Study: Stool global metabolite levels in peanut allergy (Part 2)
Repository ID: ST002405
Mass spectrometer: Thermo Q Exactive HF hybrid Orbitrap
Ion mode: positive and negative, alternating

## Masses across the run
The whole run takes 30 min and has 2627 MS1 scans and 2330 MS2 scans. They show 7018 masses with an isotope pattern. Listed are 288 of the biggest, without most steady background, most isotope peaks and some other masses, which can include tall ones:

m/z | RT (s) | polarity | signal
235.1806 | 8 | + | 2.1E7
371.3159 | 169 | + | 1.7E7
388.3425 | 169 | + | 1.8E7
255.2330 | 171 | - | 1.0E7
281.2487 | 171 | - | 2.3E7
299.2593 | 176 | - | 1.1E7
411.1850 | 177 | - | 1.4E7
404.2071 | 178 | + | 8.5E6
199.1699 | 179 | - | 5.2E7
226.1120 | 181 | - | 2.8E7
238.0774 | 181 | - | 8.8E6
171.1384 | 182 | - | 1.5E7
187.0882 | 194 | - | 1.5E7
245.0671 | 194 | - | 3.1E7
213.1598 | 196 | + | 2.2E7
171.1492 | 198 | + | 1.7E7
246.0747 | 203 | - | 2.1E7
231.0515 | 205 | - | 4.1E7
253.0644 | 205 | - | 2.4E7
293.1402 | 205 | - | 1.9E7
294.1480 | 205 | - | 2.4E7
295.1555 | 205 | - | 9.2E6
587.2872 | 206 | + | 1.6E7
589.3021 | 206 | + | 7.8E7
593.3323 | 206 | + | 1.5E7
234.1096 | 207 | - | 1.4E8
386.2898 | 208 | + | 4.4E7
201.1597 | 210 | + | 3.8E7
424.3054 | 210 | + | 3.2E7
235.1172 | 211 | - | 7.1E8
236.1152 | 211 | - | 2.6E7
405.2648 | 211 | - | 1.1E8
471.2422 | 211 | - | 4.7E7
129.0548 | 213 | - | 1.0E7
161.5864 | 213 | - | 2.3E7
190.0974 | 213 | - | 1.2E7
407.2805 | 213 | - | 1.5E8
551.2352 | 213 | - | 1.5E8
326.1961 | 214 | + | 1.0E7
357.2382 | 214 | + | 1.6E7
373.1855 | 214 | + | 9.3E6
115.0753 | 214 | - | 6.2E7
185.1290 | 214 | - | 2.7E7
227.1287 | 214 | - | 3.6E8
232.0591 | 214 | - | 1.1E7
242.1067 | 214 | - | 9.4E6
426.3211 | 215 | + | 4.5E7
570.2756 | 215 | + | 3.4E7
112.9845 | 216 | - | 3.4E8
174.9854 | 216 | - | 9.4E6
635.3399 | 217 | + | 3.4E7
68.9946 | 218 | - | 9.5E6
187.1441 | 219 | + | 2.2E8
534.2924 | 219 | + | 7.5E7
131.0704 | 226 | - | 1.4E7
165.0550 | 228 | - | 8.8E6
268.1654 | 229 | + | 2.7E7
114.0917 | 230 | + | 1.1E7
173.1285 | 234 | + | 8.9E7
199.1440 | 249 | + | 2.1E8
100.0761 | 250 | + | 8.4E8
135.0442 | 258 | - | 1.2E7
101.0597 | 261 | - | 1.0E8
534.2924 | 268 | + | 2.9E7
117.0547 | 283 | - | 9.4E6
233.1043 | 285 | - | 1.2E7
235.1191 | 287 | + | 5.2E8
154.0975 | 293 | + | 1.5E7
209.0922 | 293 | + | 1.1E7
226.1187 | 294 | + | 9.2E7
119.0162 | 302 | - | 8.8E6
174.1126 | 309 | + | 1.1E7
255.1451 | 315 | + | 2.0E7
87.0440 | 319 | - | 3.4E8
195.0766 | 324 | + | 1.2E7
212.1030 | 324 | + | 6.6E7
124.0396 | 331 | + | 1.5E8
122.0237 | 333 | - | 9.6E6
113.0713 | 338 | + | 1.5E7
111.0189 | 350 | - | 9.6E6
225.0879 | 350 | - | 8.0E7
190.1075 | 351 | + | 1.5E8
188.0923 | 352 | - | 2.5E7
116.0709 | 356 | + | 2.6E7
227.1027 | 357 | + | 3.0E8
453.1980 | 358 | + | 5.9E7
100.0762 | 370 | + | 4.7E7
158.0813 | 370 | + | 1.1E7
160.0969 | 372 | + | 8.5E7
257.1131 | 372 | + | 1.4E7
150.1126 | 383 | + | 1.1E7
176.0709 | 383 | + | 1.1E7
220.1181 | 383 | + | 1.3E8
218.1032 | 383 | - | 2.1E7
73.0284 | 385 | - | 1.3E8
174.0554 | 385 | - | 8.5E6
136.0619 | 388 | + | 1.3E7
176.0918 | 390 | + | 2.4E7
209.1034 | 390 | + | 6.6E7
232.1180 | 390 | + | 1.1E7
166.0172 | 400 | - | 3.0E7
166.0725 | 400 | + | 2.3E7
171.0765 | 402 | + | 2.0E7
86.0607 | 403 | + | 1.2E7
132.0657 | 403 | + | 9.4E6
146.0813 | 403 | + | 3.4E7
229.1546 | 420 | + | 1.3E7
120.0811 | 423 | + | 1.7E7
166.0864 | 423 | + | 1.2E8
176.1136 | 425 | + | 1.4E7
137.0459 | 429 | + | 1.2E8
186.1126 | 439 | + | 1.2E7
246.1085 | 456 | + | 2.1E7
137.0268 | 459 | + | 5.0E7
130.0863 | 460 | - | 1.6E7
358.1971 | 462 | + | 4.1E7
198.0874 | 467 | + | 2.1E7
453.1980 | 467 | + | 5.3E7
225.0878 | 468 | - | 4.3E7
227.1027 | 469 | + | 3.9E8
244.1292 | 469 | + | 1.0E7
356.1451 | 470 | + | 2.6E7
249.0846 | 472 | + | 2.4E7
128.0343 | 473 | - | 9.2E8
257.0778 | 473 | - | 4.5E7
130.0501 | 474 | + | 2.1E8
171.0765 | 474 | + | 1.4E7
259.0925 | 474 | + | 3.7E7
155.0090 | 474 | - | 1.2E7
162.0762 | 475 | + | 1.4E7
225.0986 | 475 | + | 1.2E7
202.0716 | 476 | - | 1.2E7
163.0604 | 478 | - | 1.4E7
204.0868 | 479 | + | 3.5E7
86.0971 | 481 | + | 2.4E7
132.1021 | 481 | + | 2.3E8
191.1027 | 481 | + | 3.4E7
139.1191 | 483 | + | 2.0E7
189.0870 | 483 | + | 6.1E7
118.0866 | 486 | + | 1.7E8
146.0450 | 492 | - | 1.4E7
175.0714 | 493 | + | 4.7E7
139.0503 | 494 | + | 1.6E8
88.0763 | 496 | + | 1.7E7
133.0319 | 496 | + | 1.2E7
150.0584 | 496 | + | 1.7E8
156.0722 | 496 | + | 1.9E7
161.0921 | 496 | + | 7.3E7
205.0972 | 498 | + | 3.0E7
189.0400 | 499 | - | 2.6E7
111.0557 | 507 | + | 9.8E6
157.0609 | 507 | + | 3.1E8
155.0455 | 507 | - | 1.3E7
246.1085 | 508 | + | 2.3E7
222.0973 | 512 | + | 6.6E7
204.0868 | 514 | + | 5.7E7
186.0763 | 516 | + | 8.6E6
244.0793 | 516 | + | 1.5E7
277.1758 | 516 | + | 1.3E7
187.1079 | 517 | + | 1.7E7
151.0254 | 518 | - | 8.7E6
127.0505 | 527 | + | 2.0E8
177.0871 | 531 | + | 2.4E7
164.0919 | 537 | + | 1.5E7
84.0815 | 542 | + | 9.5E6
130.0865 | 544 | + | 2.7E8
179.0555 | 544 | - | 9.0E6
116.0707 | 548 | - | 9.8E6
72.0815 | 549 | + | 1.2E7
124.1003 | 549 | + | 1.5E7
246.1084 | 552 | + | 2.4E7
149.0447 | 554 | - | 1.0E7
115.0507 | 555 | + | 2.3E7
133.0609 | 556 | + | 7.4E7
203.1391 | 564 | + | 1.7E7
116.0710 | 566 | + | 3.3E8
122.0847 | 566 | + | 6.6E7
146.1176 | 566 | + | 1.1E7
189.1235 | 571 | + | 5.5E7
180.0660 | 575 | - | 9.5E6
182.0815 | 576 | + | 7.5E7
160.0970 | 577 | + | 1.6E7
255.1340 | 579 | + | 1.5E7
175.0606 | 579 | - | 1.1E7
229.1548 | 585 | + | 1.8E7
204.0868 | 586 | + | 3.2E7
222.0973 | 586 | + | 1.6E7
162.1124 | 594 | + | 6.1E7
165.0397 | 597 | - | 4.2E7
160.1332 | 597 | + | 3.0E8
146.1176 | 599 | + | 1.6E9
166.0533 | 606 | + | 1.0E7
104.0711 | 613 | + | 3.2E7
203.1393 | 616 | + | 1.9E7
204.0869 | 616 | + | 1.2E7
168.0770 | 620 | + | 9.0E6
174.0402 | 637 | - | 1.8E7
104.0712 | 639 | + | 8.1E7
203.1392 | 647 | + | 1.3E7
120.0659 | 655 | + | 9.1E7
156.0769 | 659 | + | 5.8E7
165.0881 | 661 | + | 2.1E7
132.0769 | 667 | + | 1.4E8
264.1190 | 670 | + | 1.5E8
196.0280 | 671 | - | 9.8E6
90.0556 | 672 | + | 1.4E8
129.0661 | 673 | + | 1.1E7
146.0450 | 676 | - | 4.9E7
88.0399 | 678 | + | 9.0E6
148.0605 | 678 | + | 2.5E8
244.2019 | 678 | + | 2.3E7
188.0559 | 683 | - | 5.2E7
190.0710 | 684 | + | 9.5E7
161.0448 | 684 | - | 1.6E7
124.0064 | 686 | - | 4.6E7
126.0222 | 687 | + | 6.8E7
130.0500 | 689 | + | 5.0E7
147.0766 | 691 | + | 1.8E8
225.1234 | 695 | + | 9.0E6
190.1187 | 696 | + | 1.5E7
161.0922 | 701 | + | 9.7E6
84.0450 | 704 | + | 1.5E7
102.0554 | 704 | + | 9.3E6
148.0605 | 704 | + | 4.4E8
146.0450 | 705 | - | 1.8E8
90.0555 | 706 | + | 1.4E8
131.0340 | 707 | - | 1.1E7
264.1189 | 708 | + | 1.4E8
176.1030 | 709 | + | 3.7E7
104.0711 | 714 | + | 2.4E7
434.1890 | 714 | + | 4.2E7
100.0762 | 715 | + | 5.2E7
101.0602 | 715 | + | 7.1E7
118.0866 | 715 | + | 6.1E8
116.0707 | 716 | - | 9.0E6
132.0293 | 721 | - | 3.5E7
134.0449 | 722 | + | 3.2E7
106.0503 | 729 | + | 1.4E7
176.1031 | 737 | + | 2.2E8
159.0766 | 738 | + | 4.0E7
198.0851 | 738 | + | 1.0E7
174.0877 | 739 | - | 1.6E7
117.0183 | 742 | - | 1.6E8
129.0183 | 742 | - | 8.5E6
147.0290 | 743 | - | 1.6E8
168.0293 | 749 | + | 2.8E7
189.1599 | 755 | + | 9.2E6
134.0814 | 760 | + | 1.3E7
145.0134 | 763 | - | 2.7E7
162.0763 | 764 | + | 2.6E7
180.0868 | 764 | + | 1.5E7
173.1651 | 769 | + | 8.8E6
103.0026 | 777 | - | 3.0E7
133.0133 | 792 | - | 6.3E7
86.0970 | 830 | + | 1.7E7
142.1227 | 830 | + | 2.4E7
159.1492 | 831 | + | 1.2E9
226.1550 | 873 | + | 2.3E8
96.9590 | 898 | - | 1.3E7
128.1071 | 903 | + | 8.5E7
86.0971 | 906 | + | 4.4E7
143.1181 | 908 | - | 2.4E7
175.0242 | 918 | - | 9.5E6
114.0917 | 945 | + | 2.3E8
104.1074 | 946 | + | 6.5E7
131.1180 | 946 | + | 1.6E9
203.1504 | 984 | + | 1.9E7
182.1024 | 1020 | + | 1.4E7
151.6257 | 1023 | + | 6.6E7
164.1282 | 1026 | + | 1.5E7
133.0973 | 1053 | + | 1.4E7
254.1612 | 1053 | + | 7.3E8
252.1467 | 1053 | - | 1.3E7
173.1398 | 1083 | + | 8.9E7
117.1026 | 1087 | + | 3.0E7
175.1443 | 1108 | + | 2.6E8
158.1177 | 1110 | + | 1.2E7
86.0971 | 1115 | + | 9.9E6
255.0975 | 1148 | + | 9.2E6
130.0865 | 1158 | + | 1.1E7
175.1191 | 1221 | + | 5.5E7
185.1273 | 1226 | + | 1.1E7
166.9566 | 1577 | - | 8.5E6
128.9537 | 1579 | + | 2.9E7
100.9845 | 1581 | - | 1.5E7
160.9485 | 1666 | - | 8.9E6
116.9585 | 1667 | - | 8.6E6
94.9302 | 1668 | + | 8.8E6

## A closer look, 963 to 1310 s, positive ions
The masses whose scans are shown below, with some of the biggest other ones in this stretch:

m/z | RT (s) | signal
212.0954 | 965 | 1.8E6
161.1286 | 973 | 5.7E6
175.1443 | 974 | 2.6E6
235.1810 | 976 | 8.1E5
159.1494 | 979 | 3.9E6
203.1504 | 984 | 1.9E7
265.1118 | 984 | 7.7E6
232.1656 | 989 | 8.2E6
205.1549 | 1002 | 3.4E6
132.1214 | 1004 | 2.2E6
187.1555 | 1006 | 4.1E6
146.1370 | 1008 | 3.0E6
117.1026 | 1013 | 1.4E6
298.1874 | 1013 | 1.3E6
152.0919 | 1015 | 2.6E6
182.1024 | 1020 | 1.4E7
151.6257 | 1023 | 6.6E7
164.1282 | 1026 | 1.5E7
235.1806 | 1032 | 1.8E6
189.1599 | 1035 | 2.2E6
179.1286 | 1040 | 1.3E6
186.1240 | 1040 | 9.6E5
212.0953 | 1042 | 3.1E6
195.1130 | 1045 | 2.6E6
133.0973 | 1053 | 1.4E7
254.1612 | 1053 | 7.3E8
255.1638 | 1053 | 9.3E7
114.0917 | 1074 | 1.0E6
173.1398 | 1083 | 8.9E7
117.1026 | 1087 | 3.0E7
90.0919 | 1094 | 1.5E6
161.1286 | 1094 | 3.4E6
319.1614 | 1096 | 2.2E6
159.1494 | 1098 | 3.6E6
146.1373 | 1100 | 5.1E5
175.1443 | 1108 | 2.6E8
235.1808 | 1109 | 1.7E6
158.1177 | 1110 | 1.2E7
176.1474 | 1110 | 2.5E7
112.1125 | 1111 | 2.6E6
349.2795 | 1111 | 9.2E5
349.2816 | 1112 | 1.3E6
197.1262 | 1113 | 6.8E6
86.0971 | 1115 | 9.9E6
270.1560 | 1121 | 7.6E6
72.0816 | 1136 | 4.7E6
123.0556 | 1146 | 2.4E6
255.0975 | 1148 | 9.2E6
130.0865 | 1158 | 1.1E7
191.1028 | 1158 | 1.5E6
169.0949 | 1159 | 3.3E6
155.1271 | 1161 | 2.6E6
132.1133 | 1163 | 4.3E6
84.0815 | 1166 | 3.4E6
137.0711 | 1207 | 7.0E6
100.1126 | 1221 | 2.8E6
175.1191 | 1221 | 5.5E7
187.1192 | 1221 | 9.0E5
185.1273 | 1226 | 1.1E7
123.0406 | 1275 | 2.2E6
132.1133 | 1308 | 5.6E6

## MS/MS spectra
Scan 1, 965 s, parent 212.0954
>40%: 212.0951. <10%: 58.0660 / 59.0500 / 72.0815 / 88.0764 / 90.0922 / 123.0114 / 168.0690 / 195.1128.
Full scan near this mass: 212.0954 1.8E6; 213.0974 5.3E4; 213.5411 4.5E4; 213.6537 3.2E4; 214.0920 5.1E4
The ion is C7H18NO4S+.
Peak assignments: 212.0951 C7H18NO4S+ precursor | 168.0690 C5H14NO3S+ (C2H4O lost) | 123.0114 C3H7O3S+ (C4H11NO lost) | 90.0922 C4H12NO+ | 88.0764 C4H10NO+ | 72.0815 C4H10N+ | 59.0500 C3H7O+ | 58.0660 C3H8N+

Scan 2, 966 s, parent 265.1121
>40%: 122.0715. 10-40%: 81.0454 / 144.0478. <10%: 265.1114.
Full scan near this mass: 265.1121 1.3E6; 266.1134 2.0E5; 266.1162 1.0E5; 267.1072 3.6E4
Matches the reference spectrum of Thiamine. Formula C12H17N4OS, ion [M]+, structure Cc1ncc(C[n+]2csc(CCO)c2C)c(=N)[nH]1. Compound class: Organoheterocyclic compounds / Diazines.
Peak assignments: 265.1114 C12H17N4OS+ precursor | 144.0478 C6H10NOS+ | 122.0715 C6H8N3+ (*Cc1cnc(C)[nH]c1=N) | 81.0454 C4H5N2+

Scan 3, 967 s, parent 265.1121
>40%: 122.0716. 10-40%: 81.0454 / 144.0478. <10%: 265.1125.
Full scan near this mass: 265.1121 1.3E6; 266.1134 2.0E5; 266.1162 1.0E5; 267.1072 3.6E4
Level 2: Thiamine | C12H17N4OS | [M]+ | Cc1ncc(C[n+]2csc(CCO)c2C)c(=N)[nH]1. Class: Diazines.
Peak assignments: 265.1125 C12H17N4OS+ precursor | 144.0478 C6H10NOS+ | 122.0716 C6H8N3+ (*Cc1cnc(C)[nH]c1=N) | 81.0454 C4H5N2+

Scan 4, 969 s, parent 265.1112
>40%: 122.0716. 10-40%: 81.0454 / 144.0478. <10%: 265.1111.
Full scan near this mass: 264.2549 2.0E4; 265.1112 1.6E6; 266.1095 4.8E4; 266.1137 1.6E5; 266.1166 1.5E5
Level 2: Thiamine | C12H17N4OS | [M]+ | Cc1ncc(C[n+]2csc(CCO)c2C)c(=N)[nH]1. Class: Organoheterocyclic compounds / Diazines.
Peak assignments: 265.1111 C12H17N4OS+ precursor | 144.0478 C6H10NOS+ | 122.0716 C6H8N3+ (*Cc1cnc(C)[nH]c1=N) | 81.0454 C4H5N2+

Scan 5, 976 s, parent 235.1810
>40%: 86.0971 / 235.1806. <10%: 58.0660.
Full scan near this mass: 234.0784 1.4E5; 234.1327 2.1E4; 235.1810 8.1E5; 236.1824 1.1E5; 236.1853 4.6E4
Likely formula C14H22N2O ([M+H]+, ion C14H23N2O+).
Peak assignments: 235.1806 C14H23N2O+ precursor | 86.0971 C5H12N+ | 58.0660 C3H8N+

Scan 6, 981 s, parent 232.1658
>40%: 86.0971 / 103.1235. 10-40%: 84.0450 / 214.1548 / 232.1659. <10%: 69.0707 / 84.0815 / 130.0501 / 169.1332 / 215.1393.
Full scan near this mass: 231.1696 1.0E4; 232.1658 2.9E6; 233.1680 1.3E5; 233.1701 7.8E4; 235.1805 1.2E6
Likely 2-amino-5-(5-aminopentylamino)-5-oxopentanoic acid, NCCCCCNC(=O)CCC(N)C(=O)O (C10H21N3O3, [M+H]+). Class: Carboxylic acids and derivatives.
Peak assignments: 232.1659 C10H22N3O3+ precursor | 215.1393 C10H19N2O3+ (NH3 lost) | 214.1548 C10H20N3O2+ (H2O lost) | 169.1332 C9H17N2O+ (CH5NO2 lost) | 130.0501 C5H8NO3+ (*C(=O)CCC(N)C(=O)O) | 103.1235 C5H15N2+ (*NCCCCCN) | 86.0971 C5H12N+ (*CCCCCN) | 84.0815 C5H10N+ | 84.0450 C4H6NO+ | 69.0707 C5H9+
Ranked candidates for C10H21N3O3 [M+H]+: 2-amino-5-(5-aminopentylamino)-5-oxopentanoic acid, NCCCCCNC(=O)CCC(N)C(=O)O: 0.73 | something else: 0.27

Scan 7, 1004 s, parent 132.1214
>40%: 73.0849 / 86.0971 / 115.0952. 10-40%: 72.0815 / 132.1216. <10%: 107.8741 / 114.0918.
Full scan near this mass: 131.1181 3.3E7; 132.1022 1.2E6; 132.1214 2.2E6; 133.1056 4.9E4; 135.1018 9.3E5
The ion is C6H15N2O+. What was isolated is the M+1 isotope of that ion.

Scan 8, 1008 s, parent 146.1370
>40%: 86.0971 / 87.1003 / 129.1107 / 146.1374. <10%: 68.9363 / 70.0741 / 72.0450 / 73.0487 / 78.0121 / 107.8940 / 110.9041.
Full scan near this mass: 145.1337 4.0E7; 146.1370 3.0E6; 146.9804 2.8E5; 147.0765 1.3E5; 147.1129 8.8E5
Neutral losses: NH3 to 129.1107.

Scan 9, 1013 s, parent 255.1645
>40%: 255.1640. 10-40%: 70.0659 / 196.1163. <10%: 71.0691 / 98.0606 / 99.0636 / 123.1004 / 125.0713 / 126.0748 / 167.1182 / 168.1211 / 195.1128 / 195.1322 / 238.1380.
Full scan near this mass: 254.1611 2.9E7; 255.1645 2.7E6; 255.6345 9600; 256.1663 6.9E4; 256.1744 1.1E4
The ion is C11H20N5O2+. What was isolated is the M+1 isotope of that ion.

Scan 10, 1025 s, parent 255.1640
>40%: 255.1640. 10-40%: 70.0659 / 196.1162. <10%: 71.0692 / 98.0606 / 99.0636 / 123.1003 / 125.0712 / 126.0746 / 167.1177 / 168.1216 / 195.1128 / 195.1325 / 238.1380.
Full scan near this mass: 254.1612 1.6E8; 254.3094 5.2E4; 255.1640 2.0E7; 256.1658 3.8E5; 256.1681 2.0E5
Tentative composition C11H20N5O2+. What was isolated is the M+1 isotope of that ion.

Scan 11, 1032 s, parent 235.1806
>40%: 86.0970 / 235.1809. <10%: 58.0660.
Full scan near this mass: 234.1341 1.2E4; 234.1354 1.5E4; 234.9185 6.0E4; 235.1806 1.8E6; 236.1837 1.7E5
Likely formula C14H22N2O ([M+H]+, ion C14H23N2O+).
Peak assignments: 235.1809 C14H23N2O+ precursor | 86.0970 C5H12N+ | 58.0660 C3H8N+

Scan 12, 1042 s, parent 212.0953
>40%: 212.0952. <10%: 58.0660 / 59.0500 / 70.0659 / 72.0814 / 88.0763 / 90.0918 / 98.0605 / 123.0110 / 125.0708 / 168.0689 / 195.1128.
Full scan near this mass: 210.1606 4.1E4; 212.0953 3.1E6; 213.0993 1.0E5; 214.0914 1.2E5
Likely formula C7H17NO4S ([M+H]+, ion C7H18NO4S+). Class: Organic sulfonic acids and derivatives.
Peak assignments: 212.0952 C7H18NO4S+ precursor | 168.0689 C5H14NO3S+ (C2H4O lost) | 123.0110 C3H7O3S+ (C4H11NO lost) | 98.0605 C5H8NO+ | 90.0918 C4H12NO+ | 88.0763 C4H10NO+ | 72.0814 C4H10N+ | 70.0659 C4H8N+ | 59.0500 C3H7O+ | 58.0660 C3H8N+
Ranked candidates for C7H17NO4S [M+H]+: C[N+](C)(CCO)CCCS(=O)(=O)[O-]: 0.26 | something else: 0.74

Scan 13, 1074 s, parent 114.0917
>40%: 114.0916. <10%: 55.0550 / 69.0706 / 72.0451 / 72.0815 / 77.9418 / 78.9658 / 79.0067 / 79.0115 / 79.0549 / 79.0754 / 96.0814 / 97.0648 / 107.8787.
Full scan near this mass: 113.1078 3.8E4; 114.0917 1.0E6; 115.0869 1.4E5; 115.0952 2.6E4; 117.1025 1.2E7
Likely formula C6H11NO ([M+H]+, ion C6H12NO+).
Peak assignments: 114.0916 C6H12NO+ precursor | 97.0648 C6H9O+ (NH3 lost) | 96.0814 C6H10N+ (H2O lost) | 79.0549 C6H7+ (H2O + NH3 lost) | 72.0815 C4H10N+ (C2H2O lost) | 72.0451 C3H6NO+ (C3H6 lost) | 69.0706 C5H9+ (CH3NO lost) | 55.0550 C4H7+ (C2H5NO lost)
Ranked candidates for C6H11NO [M+H]+: Caprolactam, OC1=NCCCCC1: 0.14 | Cyclohexanone oxime, ON=C1CCCCC1: 0.03 | something else: 0.83

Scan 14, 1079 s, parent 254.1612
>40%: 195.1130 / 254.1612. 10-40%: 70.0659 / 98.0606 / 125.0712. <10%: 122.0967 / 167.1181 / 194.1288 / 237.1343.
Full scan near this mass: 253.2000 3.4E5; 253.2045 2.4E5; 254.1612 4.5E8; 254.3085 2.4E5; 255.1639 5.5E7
[M+H]+ of C11H19N5O2; a weak lead is Verpacamide A, NC(N)=NCCCC1NC(=O)C2CCCN2C1=O or something close to it. Class: Carboxylic acids and derivatives.
Peak assignments: 254.1612 C11H20N5O2+ precursor | 237.1343 C11H17N4O2+ (NH3 lost) | 195.1130 C10H15N2O2+ (CH5N3 lost) | 194.1288 C10H16N3O+ (CH4N2O lost) | 167.1181 C9H15N2O+ (C2H5N3O lost) | 125.0712 C6H9N2O+ | 122.0967 C8H12N+ | 98.0606 C5H8NO+ | 70.0659 C4H8N+
Ranked candidates for C11H19N5O2 [M+H]+: Verpacamide A, NC(N)=NCCCC1NC(=O)C2CCCN2C1=O: 0.38 | something else: 0.62

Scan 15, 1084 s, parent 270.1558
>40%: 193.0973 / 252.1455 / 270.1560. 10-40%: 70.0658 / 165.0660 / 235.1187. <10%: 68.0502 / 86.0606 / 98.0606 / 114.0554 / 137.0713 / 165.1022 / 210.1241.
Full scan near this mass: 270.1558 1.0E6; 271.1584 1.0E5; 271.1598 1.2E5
Likely formula C11H19N5O3 ([M+H]+, ion C11H20N5O3+).
Peak assignments: 270.1560 C11H20N5O3+ precursor | 252.1455 C11H18N5O2+ (H2O lost) | 235.1187 C11H15N4O2+ (H2O + NH3 lost) | 210.1241 C10H16N3O2+ (CH4N2O lost) | 193.0973 C10H13N2O2+ (CH7N3O lost) | 165.1022 C9H13N2O+ | 165.0660 C8H9N2O2+ | 137.0713 C7H9N2O+ | 114.0554 C5H8NO2+ | 98.0606 C5H8NO+ | 86.0606 C4H8NO+ | 70.0658 C4H8N+ | 68.0502 C4H6N+
Ranked candidates for C11H19N5O3 [M+H]+: N=C(N)NCCCC1NC(=O)C2(O)CCCN2C1=O (in silico): 0.16 | N=C(N)NCCCC1(O)NC(=O)C2CCCN2C1=O (in silico): 0.03 | something else: 0.81

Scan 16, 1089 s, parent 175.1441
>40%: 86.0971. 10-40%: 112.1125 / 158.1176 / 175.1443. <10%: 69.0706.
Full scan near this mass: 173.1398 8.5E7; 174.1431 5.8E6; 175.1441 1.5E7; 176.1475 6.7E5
The ion is C8H19N2O2+. Class: Carboxylic acids and derivatives.
Peak assignments: 175.1443 C8H19N2O2+ precursor | 158.1176 C8H16NO2+ (NH3 lost) | 112.1125 C7H14N+ (CH5NO2 lost) | 86.0971 C5H12N+ (C3H7NO2 lost) | 69.0706 C5H9+
Ranked candidates for C8H18N2O2 [M+H]+: 2-(3-aminopropylamino)-3-methylbutanoic acid, CC(C)C(NCCCN)C(=O)O: 0.16 | something else: 0.84

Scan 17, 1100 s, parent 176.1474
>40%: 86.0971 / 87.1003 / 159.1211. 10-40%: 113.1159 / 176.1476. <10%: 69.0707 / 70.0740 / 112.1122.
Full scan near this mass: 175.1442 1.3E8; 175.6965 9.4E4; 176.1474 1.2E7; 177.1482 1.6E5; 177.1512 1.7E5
Neutral losses: NH3 to 159.1211. Low-mass fragments fit 86.0971 C5H12N+. Commonly read as 86.0971 (leucine or isoleucine immonium), though other structures fit.

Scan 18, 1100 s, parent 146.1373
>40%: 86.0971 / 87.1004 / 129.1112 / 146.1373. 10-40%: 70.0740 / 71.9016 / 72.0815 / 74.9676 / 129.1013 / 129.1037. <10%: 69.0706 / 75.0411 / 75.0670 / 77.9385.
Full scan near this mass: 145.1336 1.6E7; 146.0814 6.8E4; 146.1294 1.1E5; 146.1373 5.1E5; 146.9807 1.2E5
Neutral losses: NH3 to 129.1112.

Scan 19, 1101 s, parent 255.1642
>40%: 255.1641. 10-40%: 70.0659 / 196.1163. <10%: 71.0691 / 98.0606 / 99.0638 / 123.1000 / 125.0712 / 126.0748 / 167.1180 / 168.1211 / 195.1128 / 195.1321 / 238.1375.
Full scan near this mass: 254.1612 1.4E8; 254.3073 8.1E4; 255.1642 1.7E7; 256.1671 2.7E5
Neutral losses: NH3 to 238.1375. Low-mass fragments fit 70.0659 C4H8N+. Commonly read as 70.0659 (proline immonium), though other structures fit. Formula candidates: C12H23N4S+, score 0.45.

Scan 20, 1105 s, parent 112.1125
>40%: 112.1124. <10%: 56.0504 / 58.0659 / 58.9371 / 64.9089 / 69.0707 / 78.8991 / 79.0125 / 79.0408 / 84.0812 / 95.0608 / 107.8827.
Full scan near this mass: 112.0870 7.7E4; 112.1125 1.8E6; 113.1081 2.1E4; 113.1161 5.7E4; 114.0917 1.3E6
This mass peaks at the same time as that of scan 16, which has this ion among its fragments, so it may be a piece broken off in the ion source. Going by this scan only: Tentative composition C7H14N+.

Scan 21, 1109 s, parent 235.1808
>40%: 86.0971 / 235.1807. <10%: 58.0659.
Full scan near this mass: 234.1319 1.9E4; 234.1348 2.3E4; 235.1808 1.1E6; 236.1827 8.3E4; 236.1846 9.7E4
Likely formula C14H22N2O ([M+H]+, ion C14H23N2O+).
Peak assignments: 235.1807 C14H23N2O+ precursor | 86.0971 C5H12N+ | 58.0659 C3H8N+

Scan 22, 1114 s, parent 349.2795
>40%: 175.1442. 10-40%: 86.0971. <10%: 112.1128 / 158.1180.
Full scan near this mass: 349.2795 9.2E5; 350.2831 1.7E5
The ion at 175.1442 would be the monomer if this is a proton-bound dimer. Low-mass fragments fit 158.1180 C8H16NO2+, 112.1128 C7H14N+, 86.0971 C5H12N+. Commonly read as 86.0971 (leucine or isoleucine immonium), though other structures fit.

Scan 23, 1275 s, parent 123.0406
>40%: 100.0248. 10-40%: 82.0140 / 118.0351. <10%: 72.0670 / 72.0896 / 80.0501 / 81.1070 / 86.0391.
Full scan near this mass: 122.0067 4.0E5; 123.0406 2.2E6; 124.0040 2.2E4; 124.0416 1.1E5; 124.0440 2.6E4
Likely magnesium adduct ion: MgC4H7N2O+.

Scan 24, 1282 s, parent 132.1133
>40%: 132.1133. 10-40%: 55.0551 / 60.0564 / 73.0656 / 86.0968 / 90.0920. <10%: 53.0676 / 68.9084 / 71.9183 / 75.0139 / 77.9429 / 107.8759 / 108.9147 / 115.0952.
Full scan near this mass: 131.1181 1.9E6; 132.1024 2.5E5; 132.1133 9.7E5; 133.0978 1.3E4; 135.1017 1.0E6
[M+H]+ of C5H13N3O; best candidate, uncertain: 4-Guanidino-1-butanol, N=C(N)NCCCCO. Class: Organonitrogen compounds.
Peak assignments: 132.1133 C5H14N3O+ precursor | 90.0920 C4H12NO+ (CH2N2 lost) | 73.0656 C4H9O+ (CH5N3 lost) | 55.0551 C4H7+ (CH7N3O lost)
Ranked candidates for C5H13N3O [M+H]+: 4-Guanidino-1-butanol, N=C(N)NCCCCO: 0.65 | something else: 0.35

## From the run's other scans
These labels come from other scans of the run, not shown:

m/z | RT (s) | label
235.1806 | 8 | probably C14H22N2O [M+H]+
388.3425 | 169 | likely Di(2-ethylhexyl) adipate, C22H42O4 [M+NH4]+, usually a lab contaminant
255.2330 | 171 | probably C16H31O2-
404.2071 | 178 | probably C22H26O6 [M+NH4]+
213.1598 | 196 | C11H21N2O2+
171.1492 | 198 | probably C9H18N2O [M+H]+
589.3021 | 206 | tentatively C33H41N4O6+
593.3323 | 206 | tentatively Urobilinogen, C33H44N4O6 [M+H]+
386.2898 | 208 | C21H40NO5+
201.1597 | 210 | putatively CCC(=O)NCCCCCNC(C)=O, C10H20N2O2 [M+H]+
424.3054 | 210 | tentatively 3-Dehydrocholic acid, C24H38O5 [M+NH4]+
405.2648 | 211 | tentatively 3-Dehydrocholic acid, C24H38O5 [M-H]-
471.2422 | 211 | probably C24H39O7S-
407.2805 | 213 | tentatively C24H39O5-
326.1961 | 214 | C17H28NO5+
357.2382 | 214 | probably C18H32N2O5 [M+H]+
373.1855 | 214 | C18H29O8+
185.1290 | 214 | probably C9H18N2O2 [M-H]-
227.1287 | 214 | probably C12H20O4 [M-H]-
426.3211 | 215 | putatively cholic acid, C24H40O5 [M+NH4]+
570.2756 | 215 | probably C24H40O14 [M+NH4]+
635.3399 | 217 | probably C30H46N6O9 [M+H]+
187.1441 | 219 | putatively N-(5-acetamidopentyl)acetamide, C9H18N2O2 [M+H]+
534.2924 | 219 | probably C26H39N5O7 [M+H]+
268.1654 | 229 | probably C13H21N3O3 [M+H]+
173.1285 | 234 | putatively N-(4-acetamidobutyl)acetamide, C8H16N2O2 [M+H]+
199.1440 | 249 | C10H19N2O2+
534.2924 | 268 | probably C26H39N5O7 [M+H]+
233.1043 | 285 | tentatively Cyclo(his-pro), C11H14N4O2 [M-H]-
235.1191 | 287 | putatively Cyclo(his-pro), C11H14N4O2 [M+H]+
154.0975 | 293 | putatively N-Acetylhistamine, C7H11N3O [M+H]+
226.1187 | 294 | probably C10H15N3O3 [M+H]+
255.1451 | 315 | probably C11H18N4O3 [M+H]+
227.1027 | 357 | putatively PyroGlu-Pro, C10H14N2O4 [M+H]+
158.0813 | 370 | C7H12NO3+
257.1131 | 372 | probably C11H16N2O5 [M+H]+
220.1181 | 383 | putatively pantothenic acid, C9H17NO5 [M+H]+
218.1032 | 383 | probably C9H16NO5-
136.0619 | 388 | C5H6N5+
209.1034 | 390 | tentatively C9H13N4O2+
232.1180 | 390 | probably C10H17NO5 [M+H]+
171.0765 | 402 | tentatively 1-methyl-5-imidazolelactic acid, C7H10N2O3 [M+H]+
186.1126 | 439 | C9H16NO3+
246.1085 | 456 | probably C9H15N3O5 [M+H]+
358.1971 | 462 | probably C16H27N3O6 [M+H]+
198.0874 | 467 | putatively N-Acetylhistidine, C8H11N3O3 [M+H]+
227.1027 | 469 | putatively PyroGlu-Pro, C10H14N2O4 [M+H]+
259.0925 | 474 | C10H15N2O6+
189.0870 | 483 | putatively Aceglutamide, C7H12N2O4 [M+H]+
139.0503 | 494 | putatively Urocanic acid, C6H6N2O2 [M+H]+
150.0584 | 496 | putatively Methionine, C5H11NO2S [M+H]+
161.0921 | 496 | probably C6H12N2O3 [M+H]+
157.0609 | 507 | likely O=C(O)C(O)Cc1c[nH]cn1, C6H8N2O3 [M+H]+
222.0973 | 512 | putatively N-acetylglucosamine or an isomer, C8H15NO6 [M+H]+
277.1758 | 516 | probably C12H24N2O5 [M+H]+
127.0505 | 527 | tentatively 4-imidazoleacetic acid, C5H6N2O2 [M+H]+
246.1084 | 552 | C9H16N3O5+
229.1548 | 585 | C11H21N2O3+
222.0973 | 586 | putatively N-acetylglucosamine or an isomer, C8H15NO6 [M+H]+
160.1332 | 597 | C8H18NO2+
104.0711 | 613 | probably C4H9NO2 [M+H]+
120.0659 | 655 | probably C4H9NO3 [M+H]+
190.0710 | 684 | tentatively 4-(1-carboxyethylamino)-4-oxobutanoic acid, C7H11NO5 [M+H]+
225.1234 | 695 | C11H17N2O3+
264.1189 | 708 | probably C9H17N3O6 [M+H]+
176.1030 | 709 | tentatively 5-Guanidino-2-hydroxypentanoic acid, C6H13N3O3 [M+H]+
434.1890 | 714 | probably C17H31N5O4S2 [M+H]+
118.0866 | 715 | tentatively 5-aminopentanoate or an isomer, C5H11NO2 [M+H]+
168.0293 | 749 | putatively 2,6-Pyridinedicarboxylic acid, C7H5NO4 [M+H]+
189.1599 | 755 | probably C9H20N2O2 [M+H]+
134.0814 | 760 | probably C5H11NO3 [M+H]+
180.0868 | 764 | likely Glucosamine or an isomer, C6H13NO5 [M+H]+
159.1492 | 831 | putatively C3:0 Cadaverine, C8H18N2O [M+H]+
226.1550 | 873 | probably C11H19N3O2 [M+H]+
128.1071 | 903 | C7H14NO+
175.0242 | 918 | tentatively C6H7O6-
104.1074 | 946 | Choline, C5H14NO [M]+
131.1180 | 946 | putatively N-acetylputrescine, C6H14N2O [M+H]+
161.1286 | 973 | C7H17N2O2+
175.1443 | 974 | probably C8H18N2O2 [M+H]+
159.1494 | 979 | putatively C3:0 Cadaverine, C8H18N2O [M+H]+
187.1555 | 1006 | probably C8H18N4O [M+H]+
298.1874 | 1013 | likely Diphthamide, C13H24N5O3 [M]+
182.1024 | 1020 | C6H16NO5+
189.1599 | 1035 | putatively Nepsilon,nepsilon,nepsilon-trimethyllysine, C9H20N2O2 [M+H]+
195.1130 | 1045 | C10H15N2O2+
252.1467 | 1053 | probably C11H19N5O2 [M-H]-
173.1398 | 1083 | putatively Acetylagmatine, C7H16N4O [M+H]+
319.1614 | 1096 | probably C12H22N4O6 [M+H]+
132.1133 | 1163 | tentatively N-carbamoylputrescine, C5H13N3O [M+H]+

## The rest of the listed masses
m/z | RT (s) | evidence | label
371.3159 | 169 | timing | probably [M+H]+ of the molecule that gives 388.3425 (likely Di(2-ethylhexyl) adipate), usually a lab contaminant
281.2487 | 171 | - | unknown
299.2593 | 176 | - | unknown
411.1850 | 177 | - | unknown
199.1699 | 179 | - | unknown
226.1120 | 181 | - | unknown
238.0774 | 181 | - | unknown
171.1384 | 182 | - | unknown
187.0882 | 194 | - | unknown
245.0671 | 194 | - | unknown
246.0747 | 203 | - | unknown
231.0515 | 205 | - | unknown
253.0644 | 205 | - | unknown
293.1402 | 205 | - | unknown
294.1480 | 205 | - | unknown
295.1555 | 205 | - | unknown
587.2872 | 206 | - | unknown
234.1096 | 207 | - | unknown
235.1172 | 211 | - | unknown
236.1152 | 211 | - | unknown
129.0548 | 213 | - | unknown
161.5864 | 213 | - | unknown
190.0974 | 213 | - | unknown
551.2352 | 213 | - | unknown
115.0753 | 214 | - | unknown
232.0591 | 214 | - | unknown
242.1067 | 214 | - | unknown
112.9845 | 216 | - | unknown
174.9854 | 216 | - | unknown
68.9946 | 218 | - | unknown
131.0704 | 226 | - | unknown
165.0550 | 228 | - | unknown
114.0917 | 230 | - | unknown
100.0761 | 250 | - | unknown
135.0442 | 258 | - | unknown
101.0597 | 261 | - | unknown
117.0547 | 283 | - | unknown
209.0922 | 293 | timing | probably [M+H-NH3]+ of the molecule that gives 226.1187 (C10H15N3O3)
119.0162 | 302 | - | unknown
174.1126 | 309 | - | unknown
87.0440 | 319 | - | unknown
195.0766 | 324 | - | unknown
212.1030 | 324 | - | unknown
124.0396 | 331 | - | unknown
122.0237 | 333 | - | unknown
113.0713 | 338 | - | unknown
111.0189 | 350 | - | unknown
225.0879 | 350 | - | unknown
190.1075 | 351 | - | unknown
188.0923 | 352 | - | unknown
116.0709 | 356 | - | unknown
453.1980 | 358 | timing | probably [2M+H]+ of the molecule that gives 227.1027 (putatively PyroGlu-Pro)
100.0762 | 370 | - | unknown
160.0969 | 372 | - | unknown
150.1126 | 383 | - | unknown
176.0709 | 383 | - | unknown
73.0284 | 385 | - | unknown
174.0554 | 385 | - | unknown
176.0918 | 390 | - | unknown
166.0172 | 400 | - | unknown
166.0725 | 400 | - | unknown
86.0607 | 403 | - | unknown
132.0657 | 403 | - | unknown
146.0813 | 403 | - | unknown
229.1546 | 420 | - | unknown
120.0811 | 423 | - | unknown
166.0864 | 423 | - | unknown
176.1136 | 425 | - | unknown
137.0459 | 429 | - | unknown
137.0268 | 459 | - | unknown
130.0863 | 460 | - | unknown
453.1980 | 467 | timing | probably [2M+H]+ of the molecule that gives 227.1027 (putatively PyroGlu-Pro)
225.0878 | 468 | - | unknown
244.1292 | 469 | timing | probably [M+NH4]+ of the molecule that gives 227.1027 (putatively PyroGlu-Pro)
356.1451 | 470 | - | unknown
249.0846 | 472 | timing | probably [M+Na]+ of the molecule that gives 227.1027 (putatively PyroGlu-Pro)
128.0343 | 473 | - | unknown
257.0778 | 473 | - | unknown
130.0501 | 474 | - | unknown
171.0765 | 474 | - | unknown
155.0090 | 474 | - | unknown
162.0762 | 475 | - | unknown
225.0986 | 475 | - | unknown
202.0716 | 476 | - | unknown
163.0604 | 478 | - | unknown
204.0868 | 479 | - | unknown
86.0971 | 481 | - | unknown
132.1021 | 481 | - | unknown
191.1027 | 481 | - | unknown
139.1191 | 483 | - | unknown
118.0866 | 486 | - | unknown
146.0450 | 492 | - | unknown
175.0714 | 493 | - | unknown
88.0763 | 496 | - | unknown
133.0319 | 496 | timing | probably [M+H-NH3]+ of the molecule that gives 150.0584 (putatively Methionine)
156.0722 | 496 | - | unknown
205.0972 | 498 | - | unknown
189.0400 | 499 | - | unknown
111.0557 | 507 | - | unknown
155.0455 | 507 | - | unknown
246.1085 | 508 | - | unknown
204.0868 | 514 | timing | probably [M+H-H2O]+ of the molecule that gives 222.0973 (putatively N-acetylglucosamine or an isomer)
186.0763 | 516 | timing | probably [M+H-2H2O]+ of the molecule that gives 222.0973 (putatively N-acetylglucosamine or an isomer)
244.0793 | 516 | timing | probably [M+Na]+ of the molecule that gives 222.0973 (putatively N-acetylglucosamine or an isomer)
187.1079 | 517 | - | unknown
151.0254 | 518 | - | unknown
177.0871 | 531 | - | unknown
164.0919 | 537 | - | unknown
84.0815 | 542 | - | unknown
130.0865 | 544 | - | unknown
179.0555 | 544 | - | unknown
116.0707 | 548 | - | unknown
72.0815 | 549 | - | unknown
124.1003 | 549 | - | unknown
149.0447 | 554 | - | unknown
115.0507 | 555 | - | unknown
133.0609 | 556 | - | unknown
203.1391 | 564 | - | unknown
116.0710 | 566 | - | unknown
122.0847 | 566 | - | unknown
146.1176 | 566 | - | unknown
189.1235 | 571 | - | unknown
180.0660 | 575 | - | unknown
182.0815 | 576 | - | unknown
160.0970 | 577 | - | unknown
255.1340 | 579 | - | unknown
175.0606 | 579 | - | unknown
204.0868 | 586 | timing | probably [M+H-H2O]+ of the molecule that gives 222.0973 (putatively N-acetylglucosamine or an isomer)
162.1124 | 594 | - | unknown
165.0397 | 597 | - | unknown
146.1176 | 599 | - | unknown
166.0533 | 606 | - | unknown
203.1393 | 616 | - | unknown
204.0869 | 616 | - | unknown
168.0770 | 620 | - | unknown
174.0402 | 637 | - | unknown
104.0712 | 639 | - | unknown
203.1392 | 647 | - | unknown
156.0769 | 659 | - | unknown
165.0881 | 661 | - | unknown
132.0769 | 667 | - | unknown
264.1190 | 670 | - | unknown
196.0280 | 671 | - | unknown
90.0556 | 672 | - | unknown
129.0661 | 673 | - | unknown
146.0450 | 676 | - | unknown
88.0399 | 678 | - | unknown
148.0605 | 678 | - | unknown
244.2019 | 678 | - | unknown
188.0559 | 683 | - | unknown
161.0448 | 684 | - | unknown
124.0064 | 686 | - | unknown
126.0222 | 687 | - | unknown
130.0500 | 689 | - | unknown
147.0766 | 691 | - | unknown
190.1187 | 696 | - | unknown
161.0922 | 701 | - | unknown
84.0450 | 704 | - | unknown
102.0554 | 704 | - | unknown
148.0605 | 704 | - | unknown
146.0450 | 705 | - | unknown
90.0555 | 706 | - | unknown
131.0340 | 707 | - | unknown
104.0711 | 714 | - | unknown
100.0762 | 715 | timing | probably [M+H-H2O]+ of the molecule that gives 118.0866 (tentatively 5-aminopentanoate or an isomer)
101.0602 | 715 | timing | probably [M+H-NH3]+ of the molecule that gives 118.0866 (tentatively 5-aminopentanoate or an isomer)
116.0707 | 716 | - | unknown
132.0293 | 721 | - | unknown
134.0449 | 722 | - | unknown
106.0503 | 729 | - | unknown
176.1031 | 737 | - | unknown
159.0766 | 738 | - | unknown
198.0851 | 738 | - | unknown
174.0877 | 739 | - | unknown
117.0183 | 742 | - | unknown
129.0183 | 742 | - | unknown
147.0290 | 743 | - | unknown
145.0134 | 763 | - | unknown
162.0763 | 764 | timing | probably [M+H-H2O]+ of the molecule that gives 180.0868 (likely Glucosamine or an isomer)
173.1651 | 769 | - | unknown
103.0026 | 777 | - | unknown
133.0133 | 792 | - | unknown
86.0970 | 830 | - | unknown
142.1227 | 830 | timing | probably [M+H-NH3]+ of the molecule that gives 159.1492 (putatively C3:0 Cadaverine)
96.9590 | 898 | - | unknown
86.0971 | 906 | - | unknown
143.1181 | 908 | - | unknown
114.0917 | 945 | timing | probably [M+H-NH3]+ of the molecule that gives 131.1180 (putatively N-acetylputrescine)
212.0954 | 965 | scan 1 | C7H18NO4S+
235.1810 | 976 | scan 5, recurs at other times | probably C14H22N2O [M+H]+ (perhaps background, or a peak's tail)
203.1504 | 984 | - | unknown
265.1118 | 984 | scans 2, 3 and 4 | putatively Thiamine, C12H17N4OS [M]+
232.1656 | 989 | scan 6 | likely 2-amino-5-(5-aminopentylamino)-5-oxopentanoic acid, C10H21N3O3 [M+H]+
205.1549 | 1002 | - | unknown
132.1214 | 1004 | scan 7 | perhaps an isotope peak of C6H15N2O+
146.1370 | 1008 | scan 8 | unknown
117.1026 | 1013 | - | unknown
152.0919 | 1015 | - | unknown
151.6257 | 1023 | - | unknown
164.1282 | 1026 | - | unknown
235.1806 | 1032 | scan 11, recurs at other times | probably C14H22N2O [M+H]+ (perhaps background, or a peak's tail)
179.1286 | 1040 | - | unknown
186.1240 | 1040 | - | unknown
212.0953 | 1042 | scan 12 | probably C7H17NO4S [M+H]+
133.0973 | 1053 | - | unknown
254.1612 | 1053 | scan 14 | tentatively Verpacamide A or an isomer, C11H19N5O2 [M+H]+
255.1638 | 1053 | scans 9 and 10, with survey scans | probably an isotope peak of 254.1612
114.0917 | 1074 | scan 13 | probably C6H11NO [M+H]+
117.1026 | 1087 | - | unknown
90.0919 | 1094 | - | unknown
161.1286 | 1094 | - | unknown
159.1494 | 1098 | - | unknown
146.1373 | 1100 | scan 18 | unknown
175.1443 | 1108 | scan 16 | C8H19N2O2+, which with 197.1262, 349.2816, 158.1177 and 112.1125 fits [M+H]+ of C8H18N2O2
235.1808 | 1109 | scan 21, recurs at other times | probably C14H22N2O [M+H]+ (perhaps background, or a peak's tail)
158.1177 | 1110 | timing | probably [M+H-NH3]+ of the molecule that gives 175.1443 (C8H18N2O2)
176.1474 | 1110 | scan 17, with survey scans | probably an isotope peak of 175.1443
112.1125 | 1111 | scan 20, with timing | C7H14N+, probably an in-source fragment of the molecule that gives 175.1443 (C8H18N2O2)
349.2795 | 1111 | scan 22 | unknown
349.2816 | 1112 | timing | probably [2M+H]+ of the molecule that gives 175.1443 (C8H18N2O2)
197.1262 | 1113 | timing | probably [M+Na]+ of the molecule that gives 175.1443 (C8H18N2O2)
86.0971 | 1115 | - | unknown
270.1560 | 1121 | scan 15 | probably C11H19N5O3 [M+H]+
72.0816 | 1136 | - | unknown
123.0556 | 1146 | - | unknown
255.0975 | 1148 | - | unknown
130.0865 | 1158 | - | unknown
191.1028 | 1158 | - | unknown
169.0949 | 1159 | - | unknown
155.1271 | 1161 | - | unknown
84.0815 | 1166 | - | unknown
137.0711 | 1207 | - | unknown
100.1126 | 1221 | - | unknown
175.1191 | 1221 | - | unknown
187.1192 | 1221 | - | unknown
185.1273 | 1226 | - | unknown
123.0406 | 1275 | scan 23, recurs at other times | probably a magnesium adduct ion (perhaps background, or a peak's tail)
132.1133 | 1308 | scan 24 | tentatively 4-Guanidino-1-butanol, C5H13N3O [M+H]+
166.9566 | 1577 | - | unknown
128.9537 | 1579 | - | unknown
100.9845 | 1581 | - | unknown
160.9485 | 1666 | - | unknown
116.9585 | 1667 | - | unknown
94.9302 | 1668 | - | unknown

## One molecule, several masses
- At 169 s, 2 masses probably come from one molecule, likely Di(2-ethylhexyl) adipate (C22H42O4), usually a lab contaminant: 388.3425 [M+NH4]+ and 371.3159 [M+H]+.
- At 294 s, 2 masses probably come from one molecule, C10H15N3O3: 226.1187 [M+H]+ and 209.0922 [M+H-NH3]+.
- At 357 s, 2 masses probably come from one molecule, putatively PyroGlu-Pro (C10H14N2O4): 227.1027 [M+H]+ and 453.1980 [2M+H]+.
- At 469 s, 4 masses probably come from one molecule, putatively PyroGlu-Pro (C10H14N2O4): 227.1027 [M+H]+, 249.0846 [M+Na]+, 244.1292 [M+NH4]+ and 453.1980 [2M+H]+.
- At 496 s, 2 masses probably come from one molecule, putatively Methionine (C5H11NO2S): 150.0584 [M+H]+ and 133.0319 [M+H-NH3]+.
- At 512 s, 4 masses probably come from one molecule, putatively N-acetylglucosamine or an isomer (C8H15NO6): 222.0973 [M+H]+, 244.0793 [M+Na]+, 204.0868 [M+H-H2O]+ and 186.0763 [M+H-2H2O]+.
- At 586 s, 2 masses probably come from one molecule, putatively N-acetylglucosamine or an isomer (C8H15NO6): 222.0973 [M+H]+ and 204.0868 [M+H-H2O]+.
- At 715 s, 3 masses probably come from one molecule, tentatively 5-aminopentanoate or an isomer (C5H11NO2): 118.0866 [M+H]+, 100.0762 [M+H-H2O]+ and 101.0602 [M+H-NH3]+.
- At 764 s, 2 masses probably come from one molecule, likely Glucosamine or an isomer (C6H13NO5): 180.0868 [M+H]+ and 162.0763 [M+H-H2O]+.
- At 831 s, 2 masses probably come from one molecule, putatively C3:0 Cadaverine (C8H18N2O): 159.1492 [M+H]+ and 142.1227 [M+H-NH3]+.
- At 946 s, 2 masses probably come from one molecule, putatively N-acetylputrescine (C6H14N2O): 131.1180 [M+H]+ and 114.0917 [M+H-NH3]+.
- At 1108 s, 5 masses probably come from one molecule, C8H18N2O2: 175.1443 [M+H]+, 197.1262 [M+Na]+, 349.2816 [2M+H]+, 158.1177 [M+H-NH3]+ and 112.1125 fragment.